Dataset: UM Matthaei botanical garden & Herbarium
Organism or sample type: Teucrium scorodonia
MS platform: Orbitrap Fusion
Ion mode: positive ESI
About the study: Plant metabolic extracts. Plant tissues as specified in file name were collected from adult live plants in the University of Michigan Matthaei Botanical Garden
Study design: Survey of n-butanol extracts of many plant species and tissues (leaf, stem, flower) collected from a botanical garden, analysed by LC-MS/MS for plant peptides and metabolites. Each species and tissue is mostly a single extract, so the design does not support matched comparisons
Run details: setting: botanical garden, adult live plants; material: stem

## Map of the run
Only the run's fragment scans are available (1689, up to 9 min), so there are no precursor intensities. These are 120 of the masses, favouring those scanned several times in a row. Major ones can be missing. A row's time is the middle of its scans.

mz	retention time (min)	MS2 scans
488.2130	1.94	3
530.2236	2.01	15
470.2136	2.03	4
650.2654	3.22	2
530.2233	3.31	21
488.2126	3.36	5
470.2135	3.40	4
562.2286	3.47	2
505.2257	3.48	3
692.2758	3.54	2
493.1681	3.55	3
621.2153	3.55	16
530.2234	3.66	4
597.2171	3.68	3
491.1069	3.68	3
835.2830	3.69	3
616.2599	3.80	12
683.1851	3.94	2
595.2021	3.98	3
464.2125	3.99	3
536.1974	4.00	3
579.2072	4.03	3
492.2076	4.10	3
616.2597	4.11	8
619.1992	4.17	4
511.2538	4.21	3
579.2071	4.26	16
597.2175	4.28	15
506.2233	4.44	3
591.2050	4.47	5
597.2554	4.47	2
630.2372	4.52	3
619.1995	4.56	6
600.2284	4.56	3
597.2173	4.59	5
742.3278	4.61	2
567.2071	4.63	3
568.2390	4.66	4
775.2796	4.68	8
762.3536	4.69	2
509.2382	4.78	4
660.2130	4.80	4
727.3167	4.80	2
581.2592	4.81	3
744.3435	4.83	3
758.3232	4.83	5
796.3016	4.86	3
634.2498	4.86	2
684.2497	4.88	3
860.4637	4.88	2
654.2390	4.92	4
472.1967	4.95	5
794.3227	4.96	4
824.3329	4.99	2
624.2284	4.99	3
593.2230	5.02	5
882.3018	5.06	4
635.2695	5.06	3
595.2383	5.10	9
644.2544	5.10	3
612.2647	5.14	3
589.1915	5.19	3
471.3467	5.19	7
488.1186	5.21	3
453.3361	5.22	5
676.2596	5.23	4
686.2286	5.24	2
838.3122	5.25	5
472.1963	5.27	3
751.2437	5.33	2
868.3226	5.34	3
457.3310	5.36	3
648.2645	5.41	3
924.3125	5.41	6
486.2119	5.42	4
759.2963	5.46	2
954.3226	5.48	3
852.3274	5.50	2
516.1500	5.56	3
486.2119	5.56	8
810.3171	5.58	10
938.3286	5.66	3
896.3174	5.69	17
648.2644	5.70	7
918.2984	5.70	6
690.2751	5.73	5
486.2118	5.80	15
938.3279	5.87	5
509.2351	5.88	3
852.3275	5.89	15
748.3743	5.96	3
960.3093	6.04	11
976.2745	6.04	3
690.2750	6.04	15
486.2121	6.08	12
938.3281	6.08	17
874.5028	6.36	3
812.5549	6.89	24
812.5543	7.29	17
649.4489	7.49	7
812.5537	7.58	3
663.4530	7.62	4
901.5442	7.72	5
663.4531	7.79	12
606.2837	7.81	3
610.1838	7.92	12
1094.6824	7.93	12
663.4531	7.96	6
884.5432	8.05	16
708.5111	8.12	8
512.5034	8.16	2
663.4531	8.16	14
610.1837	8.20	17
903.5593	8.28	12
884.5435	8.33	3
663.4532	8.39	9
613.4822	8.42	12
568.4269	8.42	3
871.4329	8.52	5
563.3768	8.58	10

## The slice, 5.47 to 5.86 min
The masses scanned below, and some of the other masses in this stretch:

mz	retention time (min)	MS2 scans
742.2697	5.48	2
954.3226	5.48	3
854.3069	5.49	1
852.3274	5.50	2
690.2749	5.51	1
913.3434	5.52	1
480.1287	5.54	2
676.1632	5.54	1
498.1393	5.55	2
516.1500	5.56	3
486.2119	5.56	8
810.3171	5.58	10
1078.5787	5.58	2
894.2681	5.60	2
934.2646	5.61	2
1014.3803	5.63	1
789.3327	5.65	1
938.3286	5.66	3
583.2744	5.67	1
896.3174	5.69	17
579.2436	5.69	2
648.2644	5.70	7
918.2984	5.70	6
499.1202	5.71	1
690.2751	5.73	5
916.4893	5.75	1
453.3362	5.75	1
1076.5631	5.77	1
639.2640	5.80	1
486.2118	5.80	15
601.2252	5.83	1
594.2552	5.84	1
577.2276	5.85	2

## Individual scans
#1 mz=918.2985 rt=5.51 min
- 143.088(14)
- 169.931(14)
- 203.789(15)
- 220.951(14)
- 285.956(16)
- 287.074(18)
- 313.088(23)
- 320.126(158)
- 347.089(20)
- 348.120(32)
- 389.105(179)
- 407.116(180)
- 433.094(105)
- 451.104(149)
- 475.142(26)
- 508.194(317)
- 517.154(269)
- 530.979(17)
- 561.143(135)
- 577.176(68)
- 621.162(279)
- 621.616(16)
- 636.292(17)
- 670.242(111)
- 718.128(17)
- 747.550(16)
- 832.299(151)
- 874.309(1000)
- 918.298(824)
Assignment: Neutral losses: CO2 to 874.309, C3H2O3 to 832.299. C41H53NNaO21+; most likely C41H53NO21 as [M+Na]+. No structure assigned.

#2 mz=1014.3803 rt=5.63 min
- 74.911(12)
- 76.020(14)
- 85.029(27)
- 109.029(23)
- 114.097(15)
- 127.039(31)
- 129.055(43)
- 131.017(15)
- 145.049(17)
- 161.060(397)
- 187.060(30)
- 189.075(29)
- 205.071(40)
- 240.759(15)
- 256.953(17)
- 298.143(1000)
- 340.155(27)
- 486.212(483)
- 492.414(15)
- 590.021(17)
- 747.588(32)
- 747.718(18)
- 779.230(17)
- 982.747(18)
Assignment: C46H64NO24+; most likely C46H63NO24 as [M+H]+. No structure assigned.

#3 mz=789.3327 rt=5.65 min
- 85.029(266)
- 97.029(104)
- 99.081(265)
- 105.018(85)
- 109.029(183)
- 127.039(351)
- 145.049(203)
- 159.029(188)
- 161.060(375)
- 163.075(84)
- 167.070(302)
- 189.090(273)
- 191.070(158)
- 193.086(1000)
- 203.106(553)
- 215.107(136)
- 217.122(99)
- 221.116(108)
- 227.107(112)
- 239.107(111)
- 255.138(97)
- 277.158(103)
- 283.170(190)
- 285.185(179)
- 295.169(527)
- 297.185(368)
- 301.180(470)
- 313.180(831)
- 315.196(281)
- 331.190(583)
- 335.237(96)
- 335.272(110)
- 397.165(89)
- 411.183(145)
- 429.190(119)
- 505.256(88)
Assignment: Small ions: 109.029 C6H5O2+, 105.018 C3H5O4+, 99.081 C6H11O+, 97.029 C5H5O2+, 85.029 C4H5O2+.

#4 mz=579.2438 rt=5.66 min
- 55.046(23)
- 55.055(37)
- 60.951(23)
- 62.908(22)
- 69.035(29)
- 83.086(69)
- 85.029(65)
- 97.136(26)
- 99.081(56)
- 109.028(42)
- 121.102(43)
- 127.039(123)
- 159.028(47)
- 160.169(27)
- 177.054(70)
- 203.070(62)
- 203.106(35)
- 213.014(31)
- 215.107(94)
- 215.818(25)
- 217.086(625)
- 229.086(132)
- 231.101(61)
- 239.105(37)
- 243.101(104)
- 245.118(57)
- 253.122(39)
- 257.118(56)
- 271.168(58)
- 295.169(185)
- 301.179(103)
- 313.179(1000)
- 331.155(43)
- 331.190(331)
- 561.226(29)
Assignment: Assigned product ions: 313.179 C20H25O3+, 217.086 C13H13O3+. C29H39O12+; most likely C29H38O12 as [M+H]+. No structure assigned.

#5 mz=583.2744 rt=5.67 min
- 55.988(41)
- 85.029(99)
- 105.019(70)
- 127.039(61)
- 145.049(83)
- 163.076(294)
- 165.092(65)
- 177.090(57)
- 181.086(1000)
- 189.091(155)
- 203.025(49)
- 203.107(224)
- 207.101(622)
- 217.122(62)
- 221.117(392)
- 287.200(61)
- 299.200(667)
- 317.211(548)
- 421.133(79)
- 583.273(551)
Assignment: The ion is C29H43O12+.

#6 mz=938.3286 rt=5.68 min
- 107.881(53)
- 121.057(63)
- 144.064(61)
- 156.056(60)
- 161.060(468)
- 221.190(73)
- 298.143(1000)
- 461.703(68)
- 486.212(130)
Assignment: Fragments: 486.212 C26H32NO8+, 298.143 C18H20NO3+, 221.190 C15H25O+, 161.060 C10H9O2+. The ion is C43H56NO22+.

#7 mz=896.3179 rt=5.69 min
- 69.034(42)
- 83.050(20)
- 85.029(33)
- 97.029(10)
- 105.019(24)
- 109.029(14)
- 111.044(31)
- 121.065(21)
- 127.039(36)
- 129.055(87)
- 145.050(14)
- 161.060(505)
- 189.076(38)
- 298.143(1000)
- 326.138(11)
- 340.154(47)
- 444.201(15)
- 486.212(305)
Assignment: Elutes with scan 1, and together they fit one molecule, C41H53NO21, as [M+Na]+ there and [M+H]+ here. The ion is then C41H54NO21+.

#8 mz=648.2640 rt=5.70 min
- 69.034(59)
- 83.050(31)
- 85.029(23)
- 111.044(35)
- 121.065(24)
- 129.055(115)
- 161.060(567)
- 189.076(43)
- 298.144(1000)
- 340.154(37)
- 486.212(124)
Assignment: C32H42NO13+; most likely C32H41NO13 as [M+H]+. No structure assigned.

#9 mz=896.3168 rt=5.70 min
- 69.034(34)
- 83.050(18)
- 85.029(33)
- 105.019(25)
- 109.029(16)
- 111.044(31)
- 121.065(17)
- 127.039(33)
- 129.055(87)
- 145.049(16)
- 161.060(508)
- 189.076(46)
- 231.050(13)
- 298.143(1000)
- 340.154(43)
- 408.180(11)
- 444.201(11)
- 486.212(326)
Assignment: Comes out with scan 1, and together they fit one molecule, C41H53NO21, as [M+Na]+ there and [M+H]+ here. The ion is then C41H54NO21+.

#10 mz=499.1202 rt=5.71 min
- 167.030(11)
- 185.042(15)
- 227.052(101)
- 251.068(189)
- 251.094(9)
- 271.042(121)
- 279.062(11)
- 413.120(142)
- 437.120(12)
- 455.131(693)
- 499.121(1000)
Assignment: Peaks explained: 455.131 C22H24NaO9+, 251.068 C14H12NaO3+. C23H24NaO11+; most likely C23H24O11 as [M+Na]+. No structure assigned.
Ranked candidates for C23H24O11 [M+Na]+:
- 0.20 O=C(O)CC(=O)OCC1OC(Oc2ccccc2COC(=O)c2ccccc2)C(O)C(O)C1O (in silico)
- 0.80 none of these

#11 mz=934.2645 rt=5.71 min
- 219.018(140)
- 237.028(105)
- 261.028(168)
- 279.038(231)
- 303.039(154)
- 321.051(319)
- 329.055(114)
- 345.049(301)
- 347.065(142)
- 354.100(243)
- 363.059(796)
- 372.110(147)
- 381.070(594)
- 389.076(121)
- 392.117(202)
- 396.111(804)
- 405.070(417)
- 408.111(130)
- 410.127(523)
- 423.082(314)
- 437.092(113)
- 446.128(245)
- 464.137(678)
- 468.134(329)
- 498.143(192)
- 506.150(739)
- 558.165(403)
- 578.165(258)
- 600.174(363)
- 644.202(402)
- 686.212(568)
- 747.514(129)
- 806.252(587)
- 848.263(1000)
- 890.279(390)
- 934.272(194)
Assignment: Neutral losses: CO2 to 890.279, C3H2O3 to 848.263.

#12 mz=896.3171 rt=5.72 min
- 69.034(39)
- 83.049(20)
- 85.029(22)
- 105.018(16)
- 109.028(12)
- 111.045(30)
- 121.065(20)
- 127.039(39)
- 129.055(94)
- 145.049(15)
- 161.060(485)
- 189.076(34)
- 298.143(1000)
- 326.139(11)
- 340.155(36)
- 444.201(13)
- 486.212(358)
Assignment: This mass peaks at the same time as that of scan 1, and together they fit one molecule, C41H53NO21, as [M+Na]+ there and [M+H]+ here. The ion is then C41H54NO21+.

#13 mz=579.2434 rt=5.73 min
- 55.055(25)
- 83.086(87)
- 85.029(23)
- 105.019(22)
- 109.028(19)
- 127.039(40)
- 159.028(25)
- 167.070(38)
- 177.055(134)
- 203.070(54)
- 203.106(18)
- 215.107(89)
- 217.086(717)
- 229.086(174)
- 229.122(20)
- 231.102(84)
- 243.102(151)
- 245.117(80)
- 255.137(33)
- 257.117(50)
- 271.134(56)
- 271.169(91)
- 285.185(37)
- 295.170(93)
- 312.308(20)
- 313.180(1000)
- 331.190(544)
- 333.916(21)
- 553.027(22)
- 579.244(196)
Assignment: C29H39O12+; most likely C29H38O12 as [M+H]+. No structure assigned.

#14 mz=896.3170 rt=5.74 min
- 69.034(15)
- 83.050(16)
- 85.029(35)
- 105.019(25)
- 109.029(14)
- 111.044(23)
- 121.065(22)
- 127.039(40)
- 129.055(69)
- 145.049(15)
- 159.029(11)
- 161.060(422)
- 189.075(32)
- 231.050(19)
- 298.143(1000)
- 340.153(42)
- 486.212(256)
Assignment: This mass peaks at the same time as that of scan 1, and the two masses fit one molecule, C41H53NO21, as [M+Na]+ there and [M+H]+ here. That would make the ion C41H54NO21+.

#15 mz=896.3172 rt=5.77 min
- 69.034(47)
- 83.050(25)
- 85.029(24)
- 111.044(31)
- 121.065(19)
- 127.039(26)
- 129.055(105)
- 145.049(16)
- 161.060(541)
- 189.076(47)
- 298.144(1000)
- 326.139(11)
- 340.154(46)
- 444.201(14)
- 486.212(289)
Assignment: This mass peaks at the same time as that of scan 1, and together they fit one molecule, C41H53NO21, as [M+Na]+ there and [M+H]+ here. That would make the ion C41H54NO21+.

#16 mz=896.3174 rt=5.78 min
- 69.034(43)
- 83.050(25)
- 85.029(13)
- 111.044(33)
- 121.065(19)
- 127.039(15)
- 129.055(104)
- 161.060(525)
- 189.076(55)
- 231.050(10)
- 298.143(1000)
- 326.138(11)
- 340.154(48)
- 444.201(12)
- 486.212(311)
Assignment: This mass peaks at the same time as that of scan 1, and the two masses fit one molecule, C41H53NO21, as [M+Na]+ there and [M+H]+ here. The ion is then C41H54NO21+.

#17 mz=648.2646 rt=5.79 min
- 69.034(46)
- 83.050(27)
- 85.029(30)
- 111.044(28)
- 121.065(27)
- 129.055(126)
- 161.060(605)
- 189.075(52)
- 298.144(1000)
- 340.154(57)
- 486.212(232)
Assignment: C32H42NO13+; most likely C32H41NO13 as [M+H]+. No structure assigned.

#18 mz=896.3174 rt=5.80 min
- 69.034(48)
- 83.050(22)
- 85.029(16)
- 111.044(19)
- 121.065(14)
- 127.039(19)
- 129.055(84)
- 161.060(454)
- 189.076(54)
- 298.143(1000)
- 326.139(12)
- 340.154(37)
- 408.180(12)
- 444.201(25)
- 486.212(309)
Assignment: This mass peaks at the same time as that of scan 1, and together they fit one molecule, C41H53NO21, as [M+Na]+ there and [M+H]+ here. So this ion is probably C41H54NO21+.

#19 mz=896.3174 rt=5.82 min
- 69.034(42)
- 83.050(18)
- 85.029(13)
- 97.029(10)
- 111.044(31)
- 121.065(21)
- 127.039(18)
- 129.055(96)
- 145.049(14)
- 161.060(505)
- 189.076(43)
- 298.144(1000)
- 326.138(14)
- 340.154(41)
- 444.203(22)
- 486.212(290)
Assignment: This mass peaks at the same time as that of scan 1, and the two masses fit one molecule, C41H53NO21, as [M+Na]+ there and [M+H]+ here. The ion is then C41H54NO21+.

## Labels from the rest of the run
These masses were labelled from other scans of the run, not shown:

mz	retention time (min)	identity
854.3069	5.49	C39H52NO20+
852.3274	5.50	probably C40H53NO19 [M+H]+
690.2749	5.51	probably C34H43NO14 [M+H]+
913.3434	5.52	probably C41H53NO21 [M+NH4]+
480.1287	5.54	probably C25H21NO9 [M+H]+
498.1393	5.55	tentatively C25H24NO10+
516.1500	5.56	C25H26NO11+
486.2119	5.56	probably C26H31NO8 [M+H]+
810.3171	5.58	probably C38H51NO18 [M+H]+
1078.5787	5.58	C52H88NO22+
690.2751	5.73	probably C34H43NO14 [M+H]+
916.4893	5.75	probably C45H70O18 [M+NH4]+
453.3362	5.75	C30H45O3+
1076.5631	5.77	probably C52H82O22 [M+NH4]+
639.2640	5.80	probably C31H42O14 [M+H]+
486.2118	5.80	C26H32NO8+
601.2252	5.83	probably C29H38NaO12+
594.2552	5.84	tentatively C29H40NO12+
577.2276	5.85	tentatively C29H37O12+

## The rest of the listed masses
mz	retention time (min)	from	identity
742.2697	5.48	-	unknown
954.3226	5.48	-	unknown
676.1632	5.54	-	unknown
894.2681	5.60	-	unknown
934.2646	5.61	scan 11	unknown
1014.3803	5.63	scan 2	probably C46H63NO24 [M+H]+
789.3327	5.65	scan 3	unknown
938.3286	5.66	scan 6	C43H56NO22+
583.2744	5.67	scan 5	C29H43O12+
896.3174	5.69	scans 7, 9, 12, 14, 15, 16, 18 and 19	probably C41H53NO21 [M+H]+
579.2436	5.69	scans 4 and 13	probably C29H38O12 [M+H]+
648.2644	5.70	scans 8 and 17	probably C32H41NO13 [M+H]+
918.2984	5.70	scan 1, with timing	probably [M+Na]+ of the molecule that gives 896.3174 (C41H53NO21)
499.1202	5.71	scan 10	probably C23H24O11 [M+Na]+

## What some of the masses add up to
- At 5.69 min, 2 masses probably come from one molecule, C41H53NO21: 896.3174 [M+H]+ and 918.2984 [M+Na]+.